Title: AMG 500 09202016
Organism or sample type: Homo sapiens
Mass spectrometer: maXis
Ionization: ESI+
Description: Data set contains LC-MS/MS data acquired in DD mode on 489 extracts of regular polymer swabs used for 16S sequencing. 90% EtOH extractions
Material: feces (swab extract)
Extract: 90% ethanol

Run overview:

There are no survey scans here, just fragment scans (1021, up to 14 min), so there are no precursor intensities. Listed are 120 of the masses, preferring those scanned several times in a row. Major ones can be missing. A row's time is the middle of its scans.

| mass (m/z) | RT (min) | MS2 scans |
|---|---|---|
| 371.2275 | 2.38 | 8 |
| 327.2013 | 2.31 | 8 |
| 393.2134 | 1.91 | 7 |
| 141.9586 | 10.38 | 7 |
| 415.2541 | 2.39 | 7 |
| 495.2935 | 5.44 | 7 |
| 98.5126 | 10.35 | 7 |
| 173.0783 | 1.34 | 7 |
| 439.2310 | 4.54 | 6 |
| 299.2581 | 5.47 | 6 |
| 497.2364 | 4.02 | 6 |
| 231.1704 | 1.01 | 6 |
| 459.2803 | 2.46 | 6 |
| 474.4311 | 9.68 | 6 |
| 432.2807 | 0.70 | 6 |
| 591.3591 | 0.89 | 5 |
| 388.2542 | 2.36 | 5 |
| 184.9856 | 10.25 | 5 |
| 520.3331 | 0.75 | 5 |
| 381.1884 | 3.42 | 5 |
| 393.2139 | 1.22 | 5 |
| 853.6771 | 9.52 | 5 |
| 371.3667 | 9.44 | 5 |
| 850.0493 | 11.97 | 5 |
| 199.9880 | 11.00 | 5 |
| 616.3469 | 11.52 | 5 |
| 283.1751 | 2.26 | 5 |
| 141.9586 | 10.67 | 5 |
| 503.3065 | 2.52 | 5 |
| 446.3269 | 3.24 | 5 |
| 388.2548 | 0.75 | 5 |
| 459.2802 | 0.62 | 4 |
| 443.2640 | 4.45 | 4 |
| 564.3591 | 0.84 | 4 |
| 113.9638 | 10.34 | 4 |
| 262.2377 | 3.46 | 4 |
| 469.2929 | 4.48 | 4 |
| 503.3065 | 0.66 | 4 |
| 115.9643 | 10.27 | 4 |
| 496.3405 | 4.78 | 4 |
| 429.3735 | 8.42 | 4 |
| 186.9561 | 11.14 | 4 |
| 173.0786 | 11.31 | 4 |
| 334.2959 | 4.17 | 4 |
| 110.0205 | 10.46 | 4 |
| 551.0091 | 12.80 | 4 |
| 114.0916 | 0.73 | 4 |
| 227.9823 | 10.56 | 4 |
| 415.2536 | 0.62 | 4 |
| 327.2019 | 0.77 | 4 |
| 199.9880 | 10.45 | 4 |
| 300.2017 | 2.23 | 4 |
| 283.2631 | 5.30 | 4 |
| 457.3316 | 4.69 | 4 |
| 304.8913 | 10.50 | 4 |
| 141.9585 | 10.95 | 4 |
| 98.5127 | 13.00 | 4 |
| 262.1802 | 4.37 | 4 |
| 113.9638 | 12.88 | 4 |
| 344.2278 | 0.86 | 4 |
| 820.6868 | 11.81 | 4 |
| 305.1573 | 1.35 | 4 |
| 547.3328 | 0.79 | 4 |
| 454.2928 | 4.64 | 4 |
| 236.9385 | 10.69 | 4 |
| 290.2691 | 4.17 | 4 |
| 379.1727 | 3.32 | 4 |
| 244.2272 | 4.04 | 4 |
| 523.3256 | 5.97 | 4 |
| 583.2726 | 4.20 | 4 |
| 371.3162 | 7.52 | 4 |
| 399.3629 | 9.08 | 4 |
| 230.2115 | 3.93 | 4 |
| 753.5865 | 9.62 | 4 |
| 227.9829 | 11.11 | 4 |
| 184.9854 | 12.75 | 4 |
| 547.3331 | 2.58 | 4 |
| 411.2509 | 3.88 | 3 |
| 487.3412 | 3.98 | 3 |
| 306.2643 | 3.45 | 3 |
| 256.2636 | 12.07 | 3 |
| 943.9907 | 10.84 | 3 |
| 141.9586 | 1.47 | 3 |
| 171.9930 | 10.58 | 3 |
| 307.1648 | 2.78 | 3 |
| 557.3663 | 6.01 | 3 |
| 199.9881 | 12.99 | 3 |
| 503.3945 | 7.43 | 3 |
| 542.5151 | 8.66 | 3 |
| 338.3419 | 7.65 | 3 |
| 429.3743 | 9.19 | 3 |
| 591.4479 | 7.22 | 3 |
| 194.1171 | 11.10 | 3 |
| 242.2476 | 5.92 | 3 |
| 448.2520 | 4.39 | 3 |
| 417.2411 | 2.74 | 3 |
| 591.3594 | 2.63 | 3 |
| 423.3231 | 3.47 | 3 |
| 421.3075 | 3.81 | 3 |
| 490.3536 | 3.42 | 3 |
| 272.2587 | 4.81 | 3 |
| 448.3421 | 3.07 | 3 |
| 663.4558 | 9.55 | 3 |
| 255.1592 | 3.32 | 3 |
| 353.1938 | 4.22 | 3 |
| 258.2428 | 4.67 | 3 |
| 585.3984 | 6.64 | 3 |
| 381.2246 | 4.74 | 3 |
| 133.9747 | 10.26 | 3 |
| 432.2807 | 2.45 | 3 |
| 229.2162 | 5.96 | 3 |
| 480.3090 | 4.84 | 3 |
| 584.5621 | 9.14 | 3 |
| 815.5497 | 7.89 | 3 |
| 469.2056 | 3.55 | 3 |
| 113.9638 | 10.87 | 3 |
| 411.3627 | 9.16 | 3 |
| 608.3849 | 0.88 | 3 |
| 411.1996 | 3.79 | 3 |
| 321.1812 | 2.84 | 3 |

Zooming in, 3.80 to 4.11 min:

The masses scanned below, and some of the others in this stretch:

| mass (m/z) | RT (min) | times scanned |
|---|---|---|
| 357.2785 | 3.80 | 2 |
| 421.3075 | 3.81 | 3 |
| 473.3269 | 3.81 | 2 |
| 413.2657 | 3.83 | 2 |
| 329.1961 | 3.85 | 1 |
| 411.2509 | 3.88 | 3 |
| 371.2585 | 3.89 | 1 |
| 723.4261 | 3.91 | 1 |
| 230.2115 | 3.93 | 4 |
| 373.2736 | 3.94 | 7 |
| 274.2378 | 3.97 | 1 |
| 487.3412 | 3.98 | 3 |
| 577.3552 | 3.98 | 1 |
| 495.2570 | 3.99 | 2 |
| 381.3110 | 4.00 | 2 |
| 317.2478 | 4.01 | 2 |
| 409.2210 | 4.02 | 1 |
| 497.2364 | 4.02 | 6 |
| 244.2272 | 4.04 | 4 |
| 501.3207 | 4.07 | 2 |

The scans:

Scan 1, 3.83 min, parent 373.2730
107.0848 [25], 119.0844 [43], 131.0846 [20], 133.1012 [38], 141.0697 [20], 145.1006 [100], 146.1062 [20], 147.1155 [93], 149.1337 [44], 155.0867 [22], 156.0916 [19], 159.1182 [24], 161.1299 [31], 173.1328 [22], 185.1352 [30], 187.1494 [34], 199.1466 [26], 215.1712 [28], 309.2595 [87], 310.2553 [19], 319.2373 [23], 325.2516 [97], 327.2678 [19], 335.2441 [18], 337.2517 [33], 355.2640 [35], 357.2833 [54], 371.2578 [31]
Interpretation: Mass differences fit 2 H2O to 337.2517, CH2O2 to 327.2678. Small ions: 173.1328 C13H17+, 141.0697 C11H9+, 133.1012 C10H13+.

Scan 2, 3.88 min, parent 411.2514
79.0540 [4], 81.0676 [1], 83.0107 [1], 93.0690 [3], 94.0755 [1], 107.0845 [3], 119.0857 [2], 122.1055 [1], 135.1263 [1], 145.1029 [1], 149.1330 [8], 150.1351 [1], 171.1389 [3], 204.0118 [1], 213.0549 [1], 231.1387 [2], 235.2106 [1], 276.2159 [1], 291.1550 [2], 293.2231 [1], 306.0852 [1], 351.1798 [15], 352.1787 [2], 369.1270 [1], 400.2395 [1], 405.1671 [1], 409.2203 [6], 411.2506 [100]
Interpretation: Best ion formula, uncertain: C24H36NaO4+. This scan alone may not settle the call.

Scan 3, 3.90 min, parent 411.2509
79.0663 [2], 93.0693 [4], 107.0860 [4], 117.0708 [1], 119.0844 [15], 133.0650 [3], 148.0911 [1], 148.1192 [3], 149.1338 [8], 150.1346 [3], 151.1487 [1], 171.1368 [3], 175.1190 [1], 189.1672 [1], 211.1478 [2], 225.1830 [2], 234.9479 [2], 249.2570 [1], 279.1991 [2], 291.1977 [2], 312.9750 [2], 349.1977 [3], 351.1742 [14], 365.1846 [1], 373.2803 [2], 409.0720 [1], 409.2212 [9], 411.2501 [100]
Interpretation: Best ion formula, uncertain: C24H36NaO4+. This scan alone may not settle the call.

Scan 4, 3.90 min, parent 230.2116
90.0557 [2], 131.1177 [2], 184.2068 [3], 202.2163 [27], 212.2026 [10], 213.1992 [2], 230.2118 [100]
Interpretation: C13H28NO2+; most likely C13H27NO2 as [M+H]+. No structure assigned. This scan alone may not settle the call.
Peak formulas, by exact mass:
- m/z 230.2118 precursor
- m/z 202.2163 C12H28NO+ (CO lost)
- m/z 184.2068 C12H26N+ (CH2O2 lost)
- m/z 90.0557 C3H8NO2+ (C10H20 lost)

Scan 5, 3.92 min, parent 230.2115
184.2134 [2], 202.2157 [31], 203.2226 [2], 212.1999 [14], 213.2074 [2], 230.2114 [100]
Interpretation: Composition C13H28NO2+; not identified further. This scan alone may not settle the call.

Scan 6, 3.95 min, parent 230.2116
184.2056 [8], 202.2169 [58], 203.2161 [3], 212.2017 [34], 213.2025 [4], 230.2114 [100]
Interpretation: C13H28NO2+; most likely C13H27NO2 as [M+H]+. No structure assigned.
Peak formulas, by exact mass:
- m/z 230.2114 precursor
- m/z 212.2017 C13H26NO+ (H2O lost)
- m/z 202.2169 C12H28NO+ (CO lost)
- m/z 184.2056 C12H26N+ (CH2O2 lost)

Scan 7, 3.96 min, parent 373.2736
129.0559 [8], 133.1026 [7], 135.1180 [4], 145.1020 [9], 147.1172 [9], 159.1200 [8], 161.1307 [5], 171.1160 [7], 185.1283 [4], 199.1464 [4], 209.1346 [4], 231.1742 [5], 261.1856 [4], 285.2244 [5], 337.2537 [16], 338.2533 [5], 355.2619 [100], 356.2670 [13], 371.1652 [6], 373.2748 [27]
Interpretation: C24H37O3+; most likely C24H36O3 as [M+H]+. No structure assigned.

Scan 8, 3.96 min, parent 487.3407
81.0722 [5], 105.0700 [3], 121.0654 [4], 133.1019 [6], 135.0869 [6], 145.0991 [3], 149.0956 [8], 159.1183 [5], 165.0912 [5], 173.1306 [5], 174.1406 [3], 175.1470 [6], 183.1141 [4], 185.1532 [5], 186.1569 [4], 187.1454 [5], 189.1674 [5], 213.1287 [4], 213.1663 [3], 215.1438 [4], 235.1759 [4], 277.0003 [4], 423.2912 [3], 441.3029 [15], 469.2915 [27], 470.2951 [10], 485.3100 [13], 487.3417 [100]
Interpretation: Composition C30H47O5+; not identified further. This scan alone may not settle the call.

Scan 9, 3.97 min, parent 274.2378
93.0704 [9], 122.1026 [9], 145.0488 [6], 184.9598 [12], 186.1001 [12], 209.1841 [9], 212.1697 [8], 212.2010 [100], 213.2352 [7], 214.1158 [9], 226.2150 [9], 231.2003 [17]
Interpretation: Best ion formula, uncertain: C15H32NO3+.
Structure candidates for C15H31NO3 [M+H]+, most likely first:
- N-[2-(2-hydroxyethoxy)ethyl]undecanamide, CCCCCCCCCCC(=O)NCCOCCO, p=0.37
- N-[3-(2-hydroxyethoxy)propyl]decanamide, CCCCCCCCCC(=O)NCCCOCCO, p=0.17
- none of these, p=0.46
Peak formulas, by exact mass:
- m/z 212.2010 C13H26NO+ (C2H6O2 lost)
- m/z 93.0704 C7H9+

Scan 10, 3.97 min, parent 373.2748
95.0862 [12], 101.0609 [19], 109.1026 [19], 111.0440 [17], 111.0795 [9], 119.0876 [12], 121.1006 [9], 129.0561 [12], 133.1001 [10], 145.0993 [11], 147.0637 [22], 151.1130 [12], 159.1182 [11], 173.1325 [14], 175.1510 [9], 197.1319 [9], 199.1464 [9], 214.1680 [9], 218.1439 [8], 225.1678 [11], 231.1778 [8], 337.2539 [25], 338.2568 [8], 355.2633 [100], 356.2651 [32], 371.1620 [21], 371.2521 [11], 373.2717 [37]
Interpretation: Composition C24H37O3+; not identified further.

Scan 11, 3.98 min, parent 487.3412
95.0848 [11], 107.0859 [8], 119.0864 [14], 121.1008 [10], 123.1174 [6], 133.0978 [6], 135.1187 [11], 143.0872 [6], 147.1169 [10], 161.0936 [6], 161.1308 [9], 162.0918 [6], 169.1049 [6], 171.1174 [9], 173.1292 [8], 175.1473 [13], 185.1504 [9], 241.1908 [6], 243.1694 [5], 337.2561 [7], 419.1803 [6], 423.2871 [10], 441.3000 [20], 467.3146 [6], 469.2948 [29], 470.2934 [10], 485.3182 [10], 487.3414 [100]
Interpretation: Best ion formula, uncertain: C30H47O5+.

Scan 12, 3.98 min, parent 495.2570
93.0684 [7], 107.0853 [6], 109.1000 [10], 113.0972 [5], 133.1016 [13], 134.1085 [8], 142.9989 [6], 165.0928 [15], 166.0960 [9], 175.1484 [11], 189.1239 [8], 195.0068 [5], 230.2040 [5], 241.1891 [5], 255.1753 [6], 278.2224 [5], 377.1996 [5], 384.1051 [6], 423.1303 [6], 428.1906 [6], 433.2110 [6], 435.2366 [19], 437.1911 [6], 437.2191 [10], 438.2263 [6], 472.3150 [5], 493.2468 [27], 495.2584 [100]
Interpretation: Best ion formula, uncertain: C24H40NaO9+. This scan alone may not settle the call.

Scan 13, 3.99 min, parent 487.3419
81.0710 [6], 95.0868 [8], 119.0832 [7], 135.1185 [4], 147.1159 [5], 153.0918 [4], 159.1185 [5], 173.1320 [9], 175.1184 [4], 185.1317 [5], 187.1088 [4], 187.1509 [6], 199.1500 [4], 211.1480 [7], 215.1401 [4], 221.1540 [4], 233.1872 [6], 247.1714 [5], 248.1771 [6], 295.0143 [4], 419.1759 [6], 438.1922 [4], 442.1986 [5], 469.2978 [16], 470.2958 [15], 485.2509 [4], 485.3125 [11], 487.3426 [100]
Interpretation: Composition C30H47O5+; not identified further.

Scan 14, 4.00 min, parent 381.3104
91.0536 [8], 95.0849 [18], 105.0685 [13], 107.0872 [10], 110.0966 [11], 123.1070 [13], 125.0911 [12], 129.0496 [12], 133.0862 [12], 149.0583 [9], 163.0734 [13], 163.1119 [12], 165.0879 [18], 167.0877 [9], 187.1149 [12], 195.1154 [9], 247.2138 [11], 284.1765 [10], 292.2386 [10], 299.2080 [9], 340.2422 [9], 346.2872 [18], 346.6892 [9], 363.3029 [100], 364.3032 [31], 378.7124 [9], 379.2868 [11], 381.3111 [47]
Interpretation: Best ion formula, uncertain: C22H41N2O3+. This scan alone may not settle the call.

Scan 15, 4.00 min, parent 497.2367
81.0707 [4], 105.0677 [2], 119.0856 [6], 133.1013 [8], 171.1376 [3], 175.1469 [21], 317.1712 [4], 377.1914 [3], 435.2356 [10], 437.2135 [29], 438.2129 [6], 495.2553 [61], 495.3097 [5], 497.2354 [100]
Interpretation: Best ion formula, uncertain: C23H38NaO10+. This ion alone may not settle the call.
Peak formulas, by exact mass:
- m/z 497.2354 precursor
- m/z 437.2135 C21H34NaO8+ (C2H4O2 lost)
- m/z 435.2356 C22H36NaO7+ (CH2O3 lost)
- m/z 171.1376 C10H19O2+
- m/z 133.1013 C10H13+
- m/z 119.0856 C9H11+
- m/z 81.0707 C6H9+

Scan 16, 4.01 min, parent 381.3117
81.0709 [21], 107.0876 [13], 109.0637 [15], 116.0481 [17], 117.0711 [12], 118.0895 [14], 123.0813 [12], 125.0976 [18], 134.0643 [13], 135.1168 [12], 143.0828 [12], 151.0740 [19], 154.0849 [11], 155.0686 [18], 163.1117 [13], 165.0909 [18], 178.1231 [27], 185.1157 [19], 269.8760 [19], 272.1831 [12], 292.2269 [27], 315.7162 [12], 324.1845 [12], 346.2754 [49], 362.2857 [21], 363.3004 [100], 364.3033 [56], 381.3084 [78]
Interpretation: Mass differences fit H2O to 363.3004, H2O + NH3 to 346.2754. Small ions: 163.1117 C11H15O+, 135.1168 C10H15+.

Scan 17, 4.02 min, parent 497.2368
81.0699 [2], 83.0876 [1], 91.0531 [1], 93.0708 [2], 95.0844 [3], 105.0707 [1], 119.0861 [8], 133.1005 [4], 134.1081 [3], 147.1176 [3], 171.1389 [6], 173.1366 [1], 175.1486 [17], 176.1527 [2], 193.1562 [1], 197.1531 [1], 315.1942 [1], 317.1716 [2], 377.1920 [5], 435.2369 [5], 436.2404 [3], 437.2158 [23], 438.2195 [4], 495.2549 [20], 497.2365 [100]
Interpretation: Best ion formula, uncertain: C23H38NaO10+.
Peak formulas, by exact mass:
- m/z 497.2365 precursor
- m/z 437.2158 C21H34NaO8+ (C2H4O2 lost)
- m/z 435.2369 C22H36NaO7+ (CH2O3 lost)
- m/z 317.1716 C17H26NaO4+ (C6H12O6 lost)
- m/z 315.1942 C18H28NaO3+ (C5H10O7 lost)
- m/z 197.1531 C12H21O2+
- m/z 193.1562 C11H22NaO+
- m/z 175.1486 C13H19+
- m/z 171.1389 C10H19O2+
- m/z 147.1176 C11H15+
- m/z 133.1005 C10H13+
- m/z 119.0861 C9H11+
- m/z 105.0707 C8H9+
- m/z 93.0708 C7H9+
- m/z 81.0699 C6H9+

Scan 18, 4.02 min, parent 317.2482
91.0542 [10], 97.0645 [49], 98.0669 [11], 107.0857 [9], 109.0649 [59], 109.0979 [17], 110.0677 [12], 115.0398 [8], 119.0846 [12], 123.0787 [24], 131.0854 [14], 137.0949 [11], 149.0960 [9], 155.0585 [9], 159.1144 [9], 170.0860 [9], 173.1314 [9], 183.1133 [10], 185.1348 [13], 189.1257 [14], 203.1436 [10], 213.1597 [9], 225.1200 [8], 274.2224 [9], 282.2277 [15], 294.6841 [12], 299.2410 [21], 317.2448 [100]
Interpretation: Small ions: 149.0960 C10H13O+, 131.0854 C10H11+, 109.0649 C7H9O+, 107.0857 C8H11+, 97.0645 C6H9O+, 91.0542 C7H7+. Possible markers: 91.0542 (benzyl or tropylium).

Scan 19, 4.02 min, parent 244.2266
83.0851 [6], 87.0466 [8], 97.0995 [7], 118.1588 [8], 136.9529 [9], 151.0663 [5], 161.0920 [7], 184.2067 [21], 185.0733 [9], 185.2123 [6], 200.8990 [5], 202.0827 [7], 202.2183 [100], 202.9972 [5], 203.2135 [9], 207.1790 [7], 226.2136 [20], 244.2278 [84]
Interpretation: Composition C14H30NO2+; not identified further. This scan alone may not settle the call.

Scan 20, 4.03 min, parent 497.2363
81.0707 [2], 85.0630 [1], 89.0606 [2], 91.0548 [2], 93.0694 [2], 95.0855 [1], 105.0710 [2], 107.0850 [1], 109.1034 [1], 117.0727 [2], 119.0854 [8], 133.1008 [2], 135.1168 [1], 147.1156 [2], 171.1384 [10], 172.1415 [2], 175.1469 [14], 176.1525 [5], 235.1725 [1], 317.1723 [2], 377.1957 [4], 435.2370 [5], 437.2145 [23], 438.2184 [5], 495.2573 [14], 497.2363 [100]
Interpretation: Best ion formula, uncertain: C23H38NaO10+.
Peak formulas, by exact mass:
- m/z 497.2363 precursor
- m/z 437.2145 C21H34NaO8+ (C2H4O2 lost)
- m/z 435.2370 C22H36NaO7+ (CH2O3 lost)
- m/z 377.1957 C21H29O6+
- m/z 317.1723 C17H26NaO4+ (C6H12O6 lost)
- m/z 171.1384 C10H19O2+
- m/z 135.1168 C10H15+
- m/z 133.1008 C10H13+
- m/z 119.0854 C9H11+
- m/z 107.0850 C8H11+
- m/z 95.0855 C7H11+
- m/z 93.0694 C7H9+
- m/z 91.0548 C7H7+
- m/z 89.0606 C4H9O2+
- m/z 81.0707 C6H9+

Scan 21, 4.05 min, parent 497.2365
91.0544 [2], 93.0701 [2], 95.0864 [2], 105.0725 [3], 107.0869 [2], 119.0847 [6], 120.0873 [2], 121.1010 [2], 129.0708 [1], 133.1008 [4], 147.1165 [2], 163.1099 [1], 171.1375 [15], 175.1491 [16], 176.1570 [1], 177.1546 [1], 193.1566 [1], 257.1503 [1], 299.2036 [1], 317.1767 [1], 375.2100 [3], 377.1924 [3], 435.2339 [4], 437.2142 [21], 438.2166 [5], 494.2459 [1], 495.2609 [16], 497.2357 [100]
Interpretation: Best ion formula, uncertain: C23H38NaO10+.
Peak formulas, by exact mass:
- m/z 497.2357 precursor
- m/z 437.2142 C21H34NaO8+ (C2H4O2 lost)
- m/z 193.1566 C11H22NaO+
- m/z 175.1491 C13H19+
- m/z 171.1375 C10H19O2+
- m/z 163.1099 C9H16NaO+
- m/z 147.1165 C11H15+
- m/z 133.1008 C10H13+
- m/z 129.0708 C10H9+
- m/z 121.1010 C9H13+
- m/z 119.0847 C9H11+
- m/z 95.0864 C7H11+
- m/z 93.0701 C7H9+
- m/z 91.0544 C7H7+

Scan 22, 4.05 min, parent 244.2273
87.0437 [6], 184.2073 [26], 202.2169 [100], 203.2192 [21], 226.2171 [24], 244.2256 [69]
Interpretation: Mass differences fit H2O to 226.2171, C2H2O to 202.2169, C2H4O2 to 184.2073. Candidate ion formulas, none certain: C14H30NO2+, score 0.92. Top candidate: [M+H]+ of C14H29NO2. Assuming C14H30NO2+: fragment formulas: 226.2171 C14H28NO+, 202.2169 C12H28NO+, 87.0437 C4H7O2+.

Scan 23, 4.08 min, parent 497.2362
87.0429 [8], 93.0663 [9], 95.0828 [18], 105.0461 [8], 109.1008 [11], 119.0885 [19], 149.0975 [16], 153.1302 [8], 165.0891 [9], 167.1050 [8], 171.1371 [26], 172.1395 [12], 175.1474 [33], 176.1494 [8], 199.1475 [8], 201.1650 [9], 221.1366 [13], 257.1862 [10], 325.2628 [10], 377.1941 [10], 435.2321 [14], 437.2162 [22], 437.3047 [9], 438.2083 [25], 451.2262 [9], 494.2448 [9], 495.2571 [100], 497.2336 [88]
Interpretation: Best ion formula, uncertain: C23H38NaO10+. This scan alone may not settle the call.

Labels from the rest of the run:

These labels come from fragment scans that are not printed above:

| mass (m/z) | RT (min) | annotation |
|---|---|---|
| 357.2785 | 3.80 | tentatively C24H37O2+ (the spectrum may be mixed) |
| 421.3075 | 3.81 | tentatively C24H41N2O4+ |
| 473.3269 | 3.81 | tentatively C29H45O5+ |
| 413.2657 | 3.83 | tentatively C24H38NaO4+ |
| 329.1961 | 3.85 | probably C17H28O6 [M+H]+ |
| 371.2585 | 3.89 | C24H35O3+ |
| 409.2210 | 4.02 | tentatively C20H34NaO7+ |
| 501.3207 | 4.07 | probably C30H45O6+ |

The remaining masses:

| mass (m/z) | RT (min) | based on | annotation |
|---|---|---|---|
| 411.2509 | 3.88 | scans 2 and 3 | tentatively C24H36NaO4+ |
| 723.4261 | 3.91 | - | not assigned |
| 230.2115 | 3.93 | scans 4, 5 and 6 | probably C13H27NO2 [M+H]+ |
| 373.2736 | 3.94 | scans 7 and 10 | probably C24H36O3 [M+H]+ |
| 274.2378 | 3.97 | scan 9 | tentatively C15H32NO3+ |
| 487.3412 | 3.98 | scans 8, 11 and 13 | probably C30H47O5+ |
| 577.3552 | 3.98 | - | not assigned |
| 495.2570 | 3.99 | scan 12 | tentatively C24H40NaO9+ |
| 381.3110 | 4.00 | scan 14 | tentatively C22H41N2O3+ |
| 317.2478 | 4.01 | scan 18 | not assigned |
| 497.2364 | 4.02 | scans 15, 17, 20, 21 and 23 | tentatively C23H38NaO10+ |
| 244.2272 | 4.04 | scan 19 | probably C14H30NO2+ |